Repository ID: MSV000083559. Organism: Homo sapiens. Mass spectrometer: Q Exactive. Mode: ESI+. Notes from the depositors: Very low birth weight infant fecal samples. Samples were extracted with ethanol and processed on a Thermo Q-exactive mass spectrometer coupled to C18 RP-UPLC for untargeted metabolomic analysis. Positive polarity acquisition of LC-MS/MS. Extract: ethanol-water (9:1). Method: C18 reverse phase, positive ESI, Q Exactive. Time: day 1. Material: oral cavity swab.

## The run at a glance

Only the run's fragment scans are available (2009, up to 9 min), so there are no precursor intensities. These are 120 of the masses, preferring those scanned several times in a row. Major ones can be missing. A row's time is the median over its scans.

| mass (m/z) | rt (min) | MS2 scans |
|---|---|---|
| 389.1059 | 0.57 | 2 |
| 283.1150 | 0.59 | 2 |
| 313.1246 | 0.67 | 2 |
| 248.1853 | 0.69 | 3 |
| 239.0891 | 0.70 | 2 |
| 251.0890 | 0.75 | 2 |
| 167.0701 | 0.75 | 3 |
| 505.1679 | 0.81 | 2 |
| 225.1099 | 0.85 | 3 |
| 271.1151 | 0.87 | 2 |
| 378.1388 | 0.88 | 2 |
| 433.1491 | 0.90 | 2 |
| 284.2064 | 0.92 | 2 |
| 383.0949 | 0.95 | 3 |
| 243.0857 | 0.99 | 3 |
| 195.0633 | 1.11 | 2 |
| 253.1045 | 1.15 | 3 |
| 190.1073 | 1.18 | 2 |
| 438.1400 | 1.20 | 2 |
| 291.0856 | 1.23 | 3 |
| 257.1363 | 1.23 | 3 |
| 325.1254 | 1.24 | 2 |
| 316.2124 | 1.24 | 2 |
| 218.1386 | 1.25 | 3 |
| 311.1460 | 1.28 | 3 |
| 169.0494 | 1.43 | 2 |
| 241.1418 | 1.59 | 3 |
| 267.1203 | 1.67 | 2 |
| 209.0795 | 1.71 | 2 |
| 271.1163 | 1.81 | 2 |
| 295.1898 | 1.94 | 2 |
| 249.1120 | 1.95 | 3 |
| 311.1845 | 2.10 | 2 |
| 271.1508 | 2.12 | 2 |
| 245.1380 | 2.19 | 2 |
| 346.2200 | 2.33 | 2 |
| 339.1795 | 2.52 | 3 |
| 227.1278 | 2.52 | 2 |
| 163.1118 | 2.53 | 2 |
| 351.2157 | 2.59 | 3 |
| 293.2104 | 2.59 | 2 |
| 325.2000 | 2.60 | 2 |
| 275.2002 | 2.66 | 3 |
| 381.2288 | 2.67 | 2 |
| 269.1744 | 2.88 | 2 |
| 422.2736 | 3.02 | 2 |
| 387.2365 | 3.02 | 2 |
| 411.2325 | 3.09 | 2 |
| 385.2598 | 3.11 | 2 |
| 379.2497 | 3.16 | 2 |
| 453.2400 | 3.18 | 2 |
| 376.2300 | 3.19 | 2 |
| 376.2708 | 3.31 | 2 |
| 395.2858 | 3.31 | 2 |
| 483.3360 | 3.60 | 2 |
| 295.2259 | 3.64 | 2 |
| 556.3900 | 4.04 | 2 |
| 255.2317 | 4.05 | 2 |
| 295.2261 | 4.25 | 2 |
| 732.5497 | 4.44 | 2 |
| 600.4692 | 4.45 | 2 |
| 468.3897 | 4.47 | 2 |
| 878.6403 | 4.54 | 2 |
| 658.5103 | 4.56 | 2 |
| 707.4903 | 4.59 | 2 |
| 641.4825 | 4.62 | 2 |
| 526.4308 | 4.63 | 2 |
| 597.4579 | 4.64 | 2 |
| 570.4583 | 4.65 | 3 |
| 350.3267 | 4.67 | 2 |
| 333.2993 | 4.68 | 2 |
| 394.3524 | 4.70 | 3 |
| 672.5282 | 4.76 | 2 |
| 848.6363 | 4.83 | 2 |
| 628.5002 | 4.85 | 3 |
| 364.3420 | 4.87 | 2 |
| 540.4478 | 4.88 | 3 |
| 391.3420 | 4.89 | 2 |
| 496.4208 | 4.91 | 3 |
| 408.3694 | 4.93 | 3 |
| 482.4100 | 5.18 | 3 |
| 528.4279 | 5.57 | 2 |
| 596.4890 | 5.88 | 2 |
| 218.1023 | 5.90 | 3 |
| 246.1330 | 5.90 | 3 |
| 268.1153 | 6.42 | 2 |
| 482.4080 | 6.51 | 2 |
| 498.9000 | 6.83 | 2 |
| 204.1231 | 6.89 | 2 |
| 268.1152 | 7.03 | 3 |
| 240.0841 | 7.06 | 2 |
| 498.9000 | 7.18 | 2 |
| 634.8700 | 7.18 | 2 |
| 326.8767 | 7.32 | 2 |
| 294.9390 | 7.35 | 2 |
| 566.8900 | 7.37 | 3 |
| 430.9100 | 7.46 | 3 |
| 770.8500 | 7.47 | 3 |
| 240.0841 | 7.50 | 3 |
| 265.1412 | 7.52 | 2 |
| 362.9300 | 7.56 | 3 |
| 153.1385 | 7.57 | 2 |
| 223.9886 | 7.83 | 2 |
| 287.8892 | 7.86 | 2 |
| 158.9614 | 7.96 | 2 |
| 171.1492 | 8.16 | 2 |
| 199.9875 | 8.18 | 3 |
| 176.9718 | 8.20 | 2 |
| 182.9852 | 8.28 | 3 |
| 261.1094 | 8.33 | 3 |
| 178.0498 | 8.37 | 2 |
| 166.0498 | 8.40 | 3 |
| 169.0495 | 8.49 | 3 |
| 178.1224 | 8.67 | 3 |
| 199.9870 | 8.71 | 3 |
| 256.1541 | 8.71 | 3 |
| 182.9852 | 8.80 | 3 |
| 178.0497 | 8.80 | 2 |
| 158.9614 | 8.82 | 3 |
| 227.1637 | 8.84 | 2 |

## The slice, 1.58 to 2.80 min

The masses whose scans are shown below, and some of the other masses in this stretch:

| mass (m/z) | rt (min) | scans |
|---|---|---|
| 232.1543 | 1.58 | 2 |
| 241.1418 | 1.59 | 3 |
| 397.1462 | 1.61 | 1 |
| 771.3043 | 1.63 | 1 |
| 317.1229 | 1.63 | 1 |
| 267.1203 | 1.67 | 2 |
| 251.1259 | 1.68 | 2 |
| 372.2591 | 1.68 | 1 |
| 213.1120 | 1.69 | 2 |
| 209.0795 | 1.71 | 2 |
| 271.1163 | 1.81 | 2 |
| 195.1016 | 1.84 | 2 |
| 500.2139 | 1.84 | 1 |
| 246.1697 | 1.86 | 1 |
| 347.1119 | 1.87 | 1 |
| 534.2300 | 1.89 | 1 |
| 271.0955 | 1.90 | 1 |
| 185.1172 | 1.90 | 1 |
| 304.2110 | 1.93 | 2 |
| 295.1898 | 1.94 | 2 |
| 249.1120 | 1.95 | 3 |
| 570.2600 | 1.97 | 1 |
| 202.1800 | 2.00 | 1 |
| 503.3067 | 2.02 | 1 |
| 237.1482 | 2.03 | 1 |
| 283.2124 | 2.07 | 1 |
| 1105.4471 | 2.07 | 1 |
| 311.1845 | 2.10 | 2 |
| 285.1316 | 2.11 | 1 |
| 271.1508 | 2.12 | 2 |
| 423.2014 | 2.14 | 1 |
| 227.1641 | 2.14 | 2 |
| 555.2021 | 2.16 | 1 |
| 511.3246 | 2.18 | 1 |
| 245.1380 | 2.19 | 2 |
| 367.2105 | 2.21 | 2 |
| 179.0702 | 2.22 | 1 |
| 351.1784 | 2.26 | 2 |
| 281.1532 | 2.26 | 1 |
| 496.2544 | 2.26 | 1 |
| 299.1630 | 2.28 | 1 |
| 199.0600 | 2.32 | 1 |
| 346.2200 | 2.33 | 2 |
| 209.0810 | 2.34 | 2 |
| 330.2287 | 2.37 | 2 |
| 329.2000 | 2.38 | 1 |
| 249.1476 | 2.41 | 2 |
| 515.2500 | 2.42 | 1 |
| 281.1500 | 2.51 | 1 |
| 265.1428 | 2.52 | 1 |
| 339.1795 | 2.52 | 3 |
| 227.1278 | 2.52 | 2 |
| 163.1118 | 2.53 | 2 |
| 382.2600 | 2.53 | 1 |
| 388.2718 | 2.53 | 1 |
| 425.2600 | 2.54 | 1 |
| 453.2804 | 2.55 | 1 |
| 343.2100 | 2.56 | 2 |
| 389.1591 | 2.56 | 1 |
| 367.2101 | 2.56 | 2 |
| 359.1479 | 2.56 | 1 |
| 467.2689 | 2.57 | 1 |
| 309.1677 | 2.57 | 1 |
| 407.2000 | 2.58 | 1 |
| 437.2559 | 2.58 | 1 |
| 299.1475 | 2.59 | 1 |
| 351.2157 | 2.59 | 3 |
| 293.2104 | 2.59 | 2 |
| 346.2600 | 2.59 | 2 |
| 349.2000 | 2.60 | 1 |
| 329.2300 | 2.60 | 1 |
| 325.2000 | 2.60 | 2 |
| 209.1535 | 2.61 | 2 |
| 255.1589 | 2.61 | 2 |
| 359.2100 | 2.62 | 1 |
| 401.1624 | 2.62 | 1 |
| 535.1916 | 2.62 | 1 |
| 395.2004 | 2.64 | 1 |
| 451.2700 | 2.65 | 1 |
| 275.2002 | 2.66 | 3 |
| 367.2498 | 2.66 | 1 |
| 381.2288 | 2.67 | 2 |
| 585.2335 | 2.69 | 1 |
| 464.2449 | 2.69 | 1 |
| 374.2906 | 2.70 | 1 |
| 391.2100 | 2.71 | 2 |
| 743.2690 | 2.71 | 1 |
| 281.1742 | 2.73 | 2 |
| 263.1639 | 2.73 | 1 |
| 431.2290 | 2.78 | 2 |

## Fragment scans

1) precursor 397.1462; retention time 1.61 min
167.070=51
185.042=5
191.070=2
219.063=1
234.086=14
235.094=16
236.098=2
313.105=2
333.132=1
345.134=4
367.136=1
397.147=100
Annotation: [M+Na]+ of C17H26O9; a weak lead is Dihydrosyringin, COc1cc(CCCO)cc(OC)c1OC1OC(CO)C(O)C(O)C1O or something close to it. (p = 0.51).
Annotated peaks: m/z 167.070 C9H11O3+ | m/z 185.042 C6H10NaO5+ | m/z 234.086 C11H15NaO4+• | m/z 235.094 C11H16NaO4+ | m/z 397.147 precursor
Structure candidates for C17H26O9 [M+Na]+, most likely first: Dihydrosyringin, COc1cc(CCCO)cc(OC)c1OC1OC(CO)C(O)C(O)C1O 0.41 | none of these 0.59

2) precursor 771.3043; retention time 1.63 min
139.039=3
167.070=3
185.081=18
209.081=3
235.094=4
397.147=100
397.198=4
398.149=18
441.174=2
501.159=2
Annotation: Appears at about the same time as scan 1, and together they fit one molecule, C17H26O9, as [M+Na]+ there and [2M+Na]+ here. The ion is then C34H52NaO18+.
Annotated peaks: m/z 185.081 C9H13O4+

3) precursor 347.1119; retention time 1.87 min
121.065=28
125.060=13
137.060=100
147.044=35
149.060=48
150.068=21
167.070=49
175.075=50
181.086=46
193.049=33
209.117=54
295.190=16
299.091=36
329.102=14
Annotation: Likely formula C18H18O7 ([M+H]+, ion C18H19O7+). (p = 0.81).
Annotated peaks: m/z 121.065 C8H9O+ | m/z 125.060 C7H9O2+ | m/z 137.060 C8H9O2+ | m/z 147.044 C9H7O2+ | m/z 149.060 C9H9O2+ | m/z 150.068 C9H10O2+• | m/z 167.070 C9H11O3+ | m/z 175.075 C11H11O2+ | m/z 181.086 C10H13O3+ | m/z 193.049 C10H9O4+ | m/z 299.091 C17H15O5+ (loss of CH4O2) | m/z 329.102 C18H17O6+ (loss of H2O)

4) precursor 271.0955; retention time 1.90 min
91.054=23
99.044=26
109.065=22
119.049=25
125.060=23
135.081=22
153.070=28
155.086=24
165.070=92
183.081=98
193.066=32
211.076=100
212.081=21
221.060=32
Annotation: Likely formula C16H14O4 ([M+H]+, ion C16H15O4+). (p = 0.91).
Annotated peaks: m/z 91.054 C7H7+ | m/z 99.044 C5H7O2+ | m/z 109.065 C7H9O+ | m/z 119.049 C8H7O+ | m/z 125.060 C7H9O2+ | m/z 153.070 C12H9+ | m/z 155.086 C12H11+ | m/z 165.070 C13H9+ | m/z 183.081 C13H11O+ (loss of C3H4O3) | m/z 193.066 C14H9O+ (loss of C2H6O3) | m/z 211.076 C14H11O2+ (loss of C2H4O2) | m/z 221.060 C15H9O2+
Structure candidates for C16H14O4 [M+H]+, most likely first: COc1cc(C=Cc2ccc(O)c(C=O)c2)ccc1O 0.12 | COc1cc(C=Cc2ccc(O)cc2)cc(C=O)c1O (in silico) 0.05 | none of these 0.83

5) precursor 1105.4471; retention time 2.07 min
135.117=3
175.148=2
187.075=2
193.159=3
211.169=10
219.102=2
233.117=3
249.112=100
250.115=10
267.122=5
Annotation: The ion is C54H73O24+. (p = 0.98). Class: Lignan glycosides.
Annotated peaks: m/z 211.169 C13H23O2+ | m/z 249.112 C14H17O4+ | m/z 267.122 C14H19O5+

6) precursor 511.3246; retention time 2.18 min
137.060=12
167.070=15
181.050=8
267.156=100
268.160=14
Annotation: The ion is C26H48NaO8+. (p = 0.98).
Annotated peaks: m/z 137.060 C8H9O2+ | m/z 167.070 C9H11O3+ | m/z 181.050 C9H9O4+ | m/z 267.156 C13H24NaO4+

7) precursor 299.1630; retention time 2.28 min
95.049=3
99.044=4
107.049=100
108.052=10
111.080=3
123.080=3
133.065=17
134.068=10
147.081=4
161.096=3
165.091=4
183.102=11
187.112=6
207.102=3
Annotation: The ion is C19H23O3+. (p = 1.00).
Annotated peaks: m/z 99.044 C5H7O2+ | m/z 107.049 C7H7O+ | m/z 133.065 C9H9O+ | m/z 183.102 C10H15O3+ | m/z 187.112 C13H15O+

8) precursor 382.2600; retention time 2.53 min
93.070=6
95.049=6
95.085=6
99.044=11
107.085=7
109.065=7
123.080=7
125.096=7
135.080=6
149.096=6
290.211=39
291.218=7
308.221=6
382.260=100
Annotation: Tentative composition C21H36NO5+. (p = 0.73).
Annotated peaks: m/z 93.070 C7H9+ | m/z 95.049 C6H7O+ | m/z 95.085 C7H11+ | m/z 99.044 C5H7O2+ | m/z 107.085 C8H11+ | m/z 109.065 C7H9O+ | m/z 149.096 C10H13O+ | m/z 290.211 C18H28NO2+ (loss of C3H8O3) | m/z 291.218 C15H31O5+ (loss of C6H5N) | m/z 308.221 C18H30NO3+ (loss of C3H6O2) | m/z 382.260 precursor

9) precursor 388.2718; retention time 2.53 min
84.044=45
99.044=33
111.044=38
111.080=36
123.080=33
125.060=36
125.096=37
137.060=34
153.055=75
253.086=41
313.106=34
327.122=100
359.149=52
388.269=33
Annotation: Tentative composition C20H38NO6+. A better scan would help confirm this. (p = 0.63).
Annotated peaks: m/z 99.044 C5H7O2+ | m/z 111.044 C6H7O2+ | m/z 111.080 C7H11O+ | m/z 125.060 C7H9O2+ | m/z 137.060 C8H9O2+ | m/z 153.055 C8H9O3+ | m/z 388.269 precursor

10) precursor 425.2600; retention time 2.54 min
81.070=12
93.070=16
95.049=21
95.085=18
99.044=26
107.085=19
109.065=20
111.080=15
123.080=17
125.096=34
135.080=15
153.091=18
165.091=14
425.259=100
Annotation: Small ions: 107.085 C8H11+, 95.085 C7H11+, 93.070 C7H9+, 81.070 C6H9+. Formula: undetermined. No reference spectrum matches.

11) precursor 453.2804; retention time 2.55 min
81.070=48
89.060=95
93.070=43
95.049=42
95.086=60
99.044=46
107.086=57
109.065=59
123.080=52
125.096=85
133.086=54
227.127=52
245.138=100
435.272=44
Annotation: Neutral losses: H2O to 435.272. Small ions: 107.086 C8H11+, 95.086 C7H11+, 93.070 C7H9+, 89.060 C4H9O2+, 81.070 C6H9+. Commonly read as 89.060 (polyethylene glycol unit), though other structures fit. Ranked ion formulas (unconfirmed): C20H41N2O9+ 0.43. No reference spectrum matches.

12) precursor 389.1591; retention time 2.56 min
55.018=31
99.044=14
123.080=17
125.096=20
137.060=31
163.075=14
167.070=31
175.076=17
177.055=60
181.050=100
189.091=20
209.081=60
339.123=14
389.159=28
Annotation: [M+H]+ of C21H24O7; a weak lead is Medioresil, COc1cc(C2OCC3C(c4cc(OC)c(O)c(OC)c4)OCC23)ccc1O or something close to it. (p = 0.70).
Annotated peaks: m/z 55.018 C3H3O+ | m/z 99.044 C5H7O2+ | m/z 137.060 C8H9O2+ | m/z 163.075 C10H11O2+ | m/z 167.070 C9H11O3+ | m/z 175.076 C11H11O2+ | m/z 177.055 C10H9O3+ | m/z 181.050 C9H9O4+ | m/z 189.091 C12H13O2+ | m/z 209.081 C11H13O4+ | m/z 339.123 C20H19O5+ | m/z 389.159 precursor
Structure candidates for C21H24O7 [M+H]+, most likely first: Medioresil, COc1cc(C2OCC3C(c4cc(OC)c(O)c(OC)c4)OCC23)ccc1O 0.30 | none of these 0.70

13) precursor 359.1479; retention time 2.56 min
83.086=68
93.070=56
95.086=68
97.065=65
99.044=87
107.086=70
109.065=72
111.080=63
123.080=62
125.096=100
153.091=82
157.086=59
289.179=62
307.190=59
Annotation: Tentative composition C20H23O6+. (p = 0.63).
Annotated peaks: m/z 83.086 C6H11+ | m/z 93.070 C7H9+ | m/z 95.086 C7H11+ | m/z 97.065 C6H9O+ | m/z 99.044 C5H7O2+ | m/z 107.086 C8H11+ | m/z 109.065 C7H9O+ | m/z 111.080 C7H11O+ | m/z 153.091 C9H13O2+ | m/z 157.086 C8H13O3+

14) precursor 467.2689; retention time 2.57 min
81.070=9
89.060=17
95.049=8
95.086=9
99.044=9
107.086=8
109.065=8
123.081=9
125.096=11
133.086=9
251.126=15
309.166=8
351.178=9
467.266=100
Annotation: Small ions: 107.086 C8H11+, 95.086 C7H11+, 89.060 C4H9O2+, 81.070 C6H9+. Commonly read as 89.060 (polyethylene glycol unit), though other structures fit. Formula: undetermined. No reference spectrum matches.

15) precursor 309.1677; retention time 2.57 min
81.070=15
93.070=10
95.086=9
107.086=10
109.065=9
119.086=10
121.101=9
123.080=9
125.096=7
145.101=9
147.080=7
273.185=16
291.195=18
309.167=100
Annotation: Small ions: 145.101 C11H13+, 119.086 C9H11+, 107.086 C8H11+, 95.086 C7H11+, 93.070 C7H9+, 81.070 C6H9+. Formula: undetermined. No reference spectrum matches.

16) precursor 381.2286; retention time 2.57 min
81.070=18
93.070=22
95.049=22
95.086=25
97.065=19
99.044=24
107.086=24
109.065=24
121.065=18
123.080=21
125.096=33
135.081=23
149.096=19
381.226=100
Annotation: Tentative composition C21H33O6+. (p = 0.74).
Annotated peaks: m/z 81.070 C6H9+ | m/z 93.070 C7H9+ | m/z 95.049 C6H7O+ | m/z 95.086 C7H11+ | m/z 97.065 C6H9O+ | m/z 99.044 C5H7O2+ | m/z 107.086 C8H11+ | m/z 109.065 C7H9O+ | m/z 121.065 C8H9O+ | m/z 149.096 C10H13O+ | m/z 381.226 precursor

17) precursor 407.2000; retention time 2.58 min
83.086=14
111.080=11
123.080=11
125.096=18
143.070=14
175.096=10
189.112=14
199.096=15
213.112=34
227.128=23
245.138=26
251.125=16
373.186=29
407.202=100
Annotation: Small ions: 83.086 C6H11+. Formula: undetermined. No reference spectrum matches.

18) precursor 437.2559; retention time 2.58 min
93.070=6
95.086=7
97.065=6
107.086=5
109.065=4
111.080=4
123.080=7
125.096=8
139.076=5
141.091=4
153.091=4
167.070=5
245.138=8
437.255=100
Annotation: Small ions: 107.086 C8H11+, 95.086 C7H11+, 93.070 C7H9+. Ranked ion formulas (unconfirmed): C24H37O7+ 0.39; C21H41O7S+ 0.14. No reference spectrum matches.

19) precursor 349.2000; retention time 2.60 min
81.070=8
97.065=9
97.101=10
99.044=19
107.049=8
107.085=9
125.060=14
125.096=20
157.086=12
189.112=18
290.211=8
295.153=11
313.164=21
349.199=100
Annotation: The ion is C20H29O5+. A better scan would help confirm this. (p = 0.91).
Annotated peaks: m/z 81.070 C6H9+ | m/z 97.065 C6H9O+ | m/z 97.101 C7H13+ | m/z 99.044 C5H7O2+ | m/z 107.049 C7H7O+ | m/z 107.085 C8H11+ | m/z 125.060 C7H9O2+ | m/z 157.086 C8H13O3+ | m/z 189.112 C9H17O4+ | m/z 295.153 C16H23O5+ (loss of C4H6) | m/z 349.199 precursor

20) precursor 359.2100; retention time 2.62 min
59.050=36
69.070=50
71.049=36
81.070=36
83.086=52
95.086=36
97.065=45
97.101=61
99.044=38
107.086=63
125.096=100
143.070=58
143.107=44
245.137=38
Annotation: Small ions: 107.086 C8H11+, 97.101 C7H13+, 95.086 C7H11+, 83.086 C6H11+, 81.070 C6H9+, 69.070 C5H9+, 59.050 C3H7O+. Formula: undetermined. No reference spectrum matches.

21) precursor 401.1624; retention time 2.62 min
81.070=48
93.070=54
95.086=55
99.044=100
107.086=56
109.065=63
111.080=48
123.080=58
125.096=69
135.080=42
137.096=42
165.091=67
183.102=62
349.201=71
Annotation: Tentative composition C22H25O7+. (p = 0.57).
Annotated peaks: m/z 81.070 C6H9+ | m/z 93.070 C7H9+ | m/z 95.086 C7H11+ | m/z 99.044 C5H7O2+ | m/z 107.086 C8H11+ | m/z 109.065 C7H9O+ | m/z 111.080 C7H11O+ | m/z 137.096 C9H13O+ | m/z 165.091 C10H13O2+ | m/z 183.102 C10H15O3+

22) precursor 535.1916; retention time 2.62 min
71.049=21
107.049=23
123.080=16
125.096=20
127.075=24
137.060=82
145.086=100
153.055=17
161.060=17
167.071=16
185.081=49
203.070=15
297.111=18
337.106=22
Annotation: Tentatively the lipid PA 18:2;O4 (C21H37O12P, [M+Na]+). This ion alone may not settle the call. (p = 0.53).
Annotated peaks: m/z 71.049 C4H7O+ | m/z 107.049 C7H7O+ | m/z 127.075 C7H11O2+ | m/z 137.060 C8H9O2+ | m/z 145.086 C7H13O3+ | m/z 153.055 C8H9O3+ | m/z 161.060 C10H9O2+ | m/z 167.071 C9H11O3+ | m/z 185.081 C9H13O4+ | m/z 203.070 C12H11O3+

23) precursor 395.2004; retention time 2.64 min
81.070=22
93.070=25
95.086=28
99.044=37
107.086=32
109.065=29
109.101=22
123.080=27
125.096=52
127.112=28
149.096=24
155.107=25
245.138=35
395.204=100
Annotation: Small ions: 109.101 C8H13+, 107.086 C8H11+, 95.086 C7H11+, 93.070 C7H9+, 81.070 C6H9+. Formula: undetermined. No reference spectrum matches.

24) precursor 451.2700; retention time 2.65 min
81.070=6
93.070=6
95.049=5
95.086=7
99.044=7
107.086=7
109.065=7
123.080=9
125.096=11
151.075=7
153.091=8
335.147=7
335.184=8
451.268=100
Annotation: Tentative composition C25H39O7+. A better scan would help confirm this. (p = 0.78).
Annotated peaks: m/z 81.070 C6H9+ | m/z 93.070 C7H9+ | m/z 95.049 C6H7O+ | m/z 95.086 C7H11+ | m/z 99.044 C5H7O2+ | m/z 107.086 C8H11+ | m/z 109.065 C7H9O+ | m/z 151.075 C9H11O2+ | m/z 153.091 C9H13O2+ | m/z 335.147 C18H23O6+ | m/z 335.184 C19H27O5+ | m/z 451.268 precursor

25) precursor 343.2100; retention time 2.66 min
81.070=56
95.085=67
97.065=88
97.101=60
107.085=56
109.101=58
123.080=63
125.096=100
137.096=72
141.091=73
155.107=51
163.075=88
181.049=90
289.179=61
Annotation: Likely formula C18H30O6 ([M+H]+, ion C18H31O6+). A better scan would help confirm this. (p = 0.78).
Annotated peaks: m/z 81.070 C6H9+ | m/z 95.085 C7H11+ | m/z 97.065 C6H9O+ | m/z 97.101 C7H13+ | m/z 107.085 C8H11+ | m/z 109.101 C8H13+ | m/z 137.096 C9H13O+ | m/z 141.091 C8H13O2+ | m/z 155.107 C9H15O2+ | m/z 163.075 C10H11O2+ | m/z 181.049 C9H9O4+ | m/z 289.179 C18H25O3+ (loss of 3 H2O)

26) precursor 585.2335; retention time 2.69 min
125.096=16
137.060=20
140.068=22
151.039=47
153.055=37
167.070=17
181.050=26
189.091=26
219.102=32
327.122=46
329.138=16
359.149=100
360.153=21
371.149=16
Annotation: Likely formula C31H36O11 ([M+H]+, ion C31H37O11+). A better scan would help confirm this. (p = 0.75).
Annotated peaks: m/z 137.060 C8H9O2+ | m/z 151.039 C8H7O3+ | m/z 153.055 C8H9O3+ | m/z 167.070 C9H11O3+ | m/z 181.050 C9H9O4+ | m/z 189.091 C12H13O2+ | m/z 219.102 C13H15O3+ | m/z 327.122 C19H19O5+ | m/z 329.138 C19H21O5+ | m/z 359.149 C20H23O6+ | m/z 371.149 C21H23O6+
Structure candidates for C31H36O11 [M+H]+, most likely first: COc1cc(C(=O)C(CO)Oc2c(OC)cc(C3Oc4c(OC)cc(CCCO)cc4C3CO)cc2OC)ccc1O (in silico) 0.12 | none of these 0.88

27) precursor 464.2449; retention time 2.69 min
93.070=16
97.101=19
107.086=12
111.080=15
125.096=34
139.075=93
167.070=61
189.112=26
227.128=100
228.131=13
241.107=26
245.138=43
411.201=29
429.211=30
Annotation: Tentative composition C21H38NO10+.
Annotated peaks: m/z 93.070 C7H9+ | m/z 97.101 C7H13+ | m/z 107.086 C8H11+ | m/z 111.080 C7H11O+ | m/z 139.075 C8H11O2+ | m/z 167.070 C9H11O3+ | m/z 189.112 C9H17O4+ | m/z 227.128 C12H19O4+ | m/z 241.107 C12H17O5+ | m/z 245.138 C12H21O5+ | m/z 411.201 C21H31O8+ (loss of 2 H2O + NH3) | m/z 429.211 C21H33O9+ (loss of H2O + NH3)

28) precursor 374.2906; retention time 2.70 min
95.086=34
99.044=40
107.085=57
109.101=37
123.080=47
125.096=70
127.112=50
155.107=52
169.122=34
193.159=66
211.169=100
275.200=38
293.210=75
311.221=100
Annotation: Likely formula C20H36O5 ([M+NH4]+, ion C20H40NO5+). A better scan would help confirm this. (p = 0.82).
Annotated peaks: m/z 95.086 C7H11+ | m/z 99.044 C5H7O2+ | m/z 107.085 C8H11+ | m/z 109.101 C8H13+ | m/z 127.112 C8H15O+ | m/z 155.107 C9H15O2+ | m/z 169.122 C10H17O2+ | m/z 193.159 C13H21O+ | m/z 211.169 C13H23O2+ | m/z 275.200 C18H27O2+ | m/z 293.210 C18H29O3+ | m/z 311.221 C18H31O4+

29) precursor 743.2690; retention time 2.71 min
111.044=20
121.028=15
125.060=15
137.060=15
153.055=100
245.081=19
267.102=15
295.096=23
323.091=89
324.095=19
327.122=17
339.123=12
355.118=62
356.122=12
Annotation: Ranked ion formulas (unconfirmed): C41H43O13+ 0.16. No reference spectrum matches.

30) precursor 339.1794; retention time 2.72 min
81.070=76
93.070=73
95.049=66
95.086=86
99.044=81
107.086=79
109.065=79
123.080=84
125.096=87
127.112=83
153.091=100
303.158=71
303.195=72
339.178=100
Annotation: Tentative composition C18H27O6+. A better scan would help confirm this. (p = 0.58).
Annotated peaks: m/z 81.070 C6H9+ | m/z 93.070 C7H9+ | m/z 95.049 C6H7O+ | m/z 95.086 C7H11+ | m/z 99.044 C5H7O2+ | m/z 107.086 C8H11+ | m/z 109.065 C7H9O+ | m/z 127.112 C8H15O+ | m/z 153.091 C9H13O2+ | m/z 303.158 C18H23O4+ (loss of 2 H2O) | m/z 339.178 precursor

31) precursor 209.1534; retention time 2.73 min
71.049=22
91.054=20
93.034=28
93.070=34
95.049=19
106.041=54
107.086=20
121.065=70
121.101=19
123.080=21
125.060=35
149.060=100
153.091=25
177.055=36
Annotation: Likely formula C13H20O2 ([M+H]+, ion C13H21O2+). (p = 0.81).
Annotated peaks: m/z 71.049 C4H7O+ | m/z 91.054 C7H7+ | m/z 93.034 C6H5O+ | m/z 93.070 C7H9+ | m/z 95.049 C6H7O+ | m/z 106.041 C7H6O+• | m/z 107.086 C8H11+ | m/z 121.065 C8H9O+ (loss of C5H12O) | m/z 125.060 C7H9O2+ (loss of C6H12) | m/z 153.091 C9H13O2+ (loss of C4H8)
Structure candidates for C13H20O2 [M+H]+, most likely first: CC(=O)C=CC12OC1(C)CCCC2(C)C 0.10 | hydroxy-beta-ionone, CC(=O)C=CC1=C(C)CC(O)CC1(C)C 0.06 | none of these 0.84

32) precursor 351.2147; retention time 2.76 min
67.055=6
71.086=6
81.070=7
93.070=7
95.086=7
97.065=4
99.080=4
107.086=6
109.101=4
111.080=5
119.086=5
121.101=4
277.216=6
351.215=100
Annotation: The ion is C20H31O5+. A better scan would help confirm this. (p = 0.95).
Annotated peaks: m/z 67.055 C5H7+ | m/z 71.086 C5H11+ | m/z 81.070 C6H9+ | m/z 93.070 C7H9+ | m/z 95.086 C7H11+ | m/z 97.065 C6H9O+ | m/z 99.080 C6H11O+ | m/z 107.086 C8H11+ | m/z 109.101 C8H13+ | m/z 111.080 C7H11O+ | m/z 119.086 C9H11+ | m/z 277.216 C18H29O2+ (loss of C2H2O3) | m/z 351.215 precursor

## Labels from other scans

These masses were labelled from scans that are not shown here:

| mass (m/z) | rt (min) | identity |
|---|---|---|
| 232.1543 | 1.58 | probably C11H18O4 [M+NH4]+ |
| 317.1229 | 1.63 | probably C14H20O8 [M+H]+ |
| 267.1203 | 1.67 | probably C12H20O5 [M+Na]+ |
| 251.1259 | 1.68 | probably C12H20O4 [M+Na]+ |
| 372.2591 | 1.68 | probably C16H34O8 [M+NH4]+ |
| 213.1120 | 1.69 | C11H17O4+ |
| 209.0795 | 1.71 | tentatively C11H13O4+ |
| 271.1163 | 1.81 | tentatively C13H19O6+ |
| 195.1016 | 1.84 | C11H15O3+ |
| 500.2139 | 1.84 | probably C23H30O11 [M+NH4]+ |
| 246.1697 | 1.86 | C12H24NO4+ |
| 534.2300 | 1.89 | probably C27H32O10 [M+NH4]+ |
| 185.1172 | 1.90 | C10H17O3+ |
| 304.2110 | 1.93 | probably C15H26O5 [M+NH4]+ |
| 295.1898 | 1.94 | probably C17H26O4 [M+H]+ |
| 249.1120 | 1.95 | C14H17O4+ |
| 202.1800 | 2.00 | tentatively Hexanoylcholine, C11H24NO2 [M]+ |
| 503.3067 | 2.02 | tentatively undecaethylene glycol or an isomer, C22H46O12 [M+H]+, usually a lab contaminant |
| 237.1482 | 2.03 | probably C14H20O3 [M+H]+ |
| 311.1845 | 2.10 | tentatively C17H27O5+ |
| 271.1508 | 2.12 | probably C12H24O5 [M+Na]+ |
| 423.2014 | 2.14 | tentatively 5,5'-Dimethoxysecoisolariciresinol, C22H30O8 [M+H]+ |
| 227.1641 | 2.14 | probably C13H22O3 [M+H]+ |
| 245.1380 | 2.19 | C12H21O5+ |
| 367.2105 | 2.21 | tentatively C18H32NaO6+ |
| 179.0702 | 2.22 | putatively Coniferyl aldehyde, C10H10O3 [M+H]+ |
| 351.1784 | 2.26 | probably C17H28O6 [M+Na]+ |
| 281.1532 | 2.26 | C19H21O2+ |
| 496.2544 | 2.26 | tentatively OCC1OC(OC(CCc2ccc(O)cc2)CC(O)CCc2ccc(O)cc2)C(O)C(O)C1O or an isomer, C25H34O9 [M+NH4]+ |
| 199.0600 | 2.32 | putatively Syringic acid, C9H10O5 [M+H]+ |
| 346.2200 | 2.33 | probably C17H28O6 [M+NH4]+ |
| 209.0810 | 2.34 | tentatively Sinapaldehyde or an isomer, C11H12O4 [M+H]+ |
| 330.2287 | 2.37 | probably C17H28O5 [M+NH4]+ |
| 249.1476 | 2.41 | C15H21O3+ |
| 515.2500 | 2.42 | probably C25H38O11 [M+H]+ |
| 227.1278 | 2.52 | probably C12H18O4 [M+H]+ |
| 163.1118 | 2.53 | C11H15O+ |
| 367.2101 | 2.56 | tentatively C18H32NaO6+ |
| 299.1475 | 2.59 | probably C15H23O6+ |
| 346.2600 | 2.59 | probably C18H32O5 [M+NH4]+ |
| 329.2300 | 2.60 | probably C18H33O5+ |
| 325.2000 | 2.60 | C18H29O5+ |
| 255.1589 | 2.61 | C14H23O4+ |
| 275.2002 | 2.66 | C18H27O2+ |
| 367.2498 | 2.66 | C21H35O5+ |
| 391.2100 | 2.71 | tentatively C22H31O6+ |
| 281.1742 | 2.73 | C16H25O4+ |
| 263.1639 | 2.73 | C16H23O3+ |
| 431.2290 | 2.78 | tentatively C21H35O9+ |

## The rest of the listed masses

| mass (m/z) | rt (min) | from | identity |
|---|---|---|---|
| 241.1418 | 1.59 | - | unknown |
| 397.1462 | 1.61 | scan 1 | tentatively Dihydrosyringin or an isomer, C17H26O9 [M+Na]+ |
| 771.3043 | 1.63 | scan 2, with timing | probably [2M+Na]+ of the molecule that gives 397.1462 (tentatively Dihydrosyringin or an isomer) |
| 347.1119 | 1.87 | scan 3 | probably C18H18O7 [M+H]+ |
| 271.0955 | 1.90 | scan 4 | probably C16H14O4 [M+H]+ |
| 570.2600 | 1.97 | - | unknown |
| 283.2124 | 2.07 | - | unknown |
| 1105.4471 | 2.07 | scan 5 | C54H73O24+ |
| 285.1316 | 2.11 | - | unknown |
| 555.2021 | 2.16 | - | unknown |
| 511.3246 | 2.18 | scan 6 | C26H48NaO8+ |
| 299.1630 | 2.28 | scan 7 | C19H23O3+ |
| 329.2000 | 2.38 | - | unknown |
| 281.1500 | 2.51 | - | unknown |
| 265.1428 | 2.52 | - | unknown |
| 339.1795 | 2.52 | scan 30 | tentatively C18H27O6+ |
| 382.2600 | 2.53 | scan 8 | tentatively C21H36NO5+ |
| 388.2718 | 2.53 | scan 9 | tentatively C20H38NO6+ |
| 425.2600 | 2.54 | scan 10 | unknown |
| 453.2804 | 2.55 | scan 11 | unknown |
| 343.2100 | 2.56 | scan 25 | probably C18H30O6 [M+H]+ |
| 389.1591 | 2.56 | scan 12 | tentatively Medioresil or an isomer, C21H24O7 [M+H]+ |
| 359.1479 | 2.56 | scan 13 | tentatively C20H23O6+ |
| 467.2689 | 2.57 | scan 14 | unknown |
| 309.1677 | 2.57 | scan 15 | unknown |
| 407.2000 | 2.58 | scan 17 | unknown |
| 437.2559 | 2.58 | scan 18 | unknown |
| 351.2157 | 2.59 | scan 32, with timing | probably C20H31O5+, though it may just be [M+Na]+ of the molecule that gives 346.2600 (C18H32O5) |
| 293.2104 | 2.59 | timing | probably [M+H-2H2O]+ of the molecule that gives 346.2600 (C18H32O5) |
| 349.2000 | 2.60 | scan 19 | probably C20H29O5+ |
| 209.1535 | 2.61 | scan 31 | probably C13H20O2 [M+H]+ |
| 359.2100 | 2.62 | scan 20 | unknown |
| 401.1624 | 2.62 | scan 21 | tentatively C22H25O7+ |
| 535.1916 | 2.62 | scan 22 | tentatively PA 18:2;O4, C21H37O12P [M+Na]+ |
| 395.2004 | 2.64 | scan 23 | unknown |
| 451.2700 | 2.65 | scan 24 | tentatively C25H39O7+ |
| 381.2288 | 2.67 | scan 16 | tentatively C21H33O6+ |
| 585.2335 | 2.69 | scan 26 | probably C31H36O11 [M+H]+ |
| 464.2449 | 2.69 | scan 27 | tentatively C21H38NO10+ |
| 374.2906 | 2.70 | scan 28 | probably C20H36O5 [M+NH4]+ |
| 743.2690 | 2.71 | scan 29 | unknown |

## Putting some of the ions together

- At 1.61 min, 2 masses probably come from one molecule, tentatively Dihydrosyringin or an isomer (C17H26O9): 397.1462 [M+Na]+ and 771.3043 [2M+Na]+.
- At 2.59 min, 2 masses probably come from one molecule, C18H32O5: 346.2600 [M+NH4]+ and 293.2104 [M+H-2H2O]+.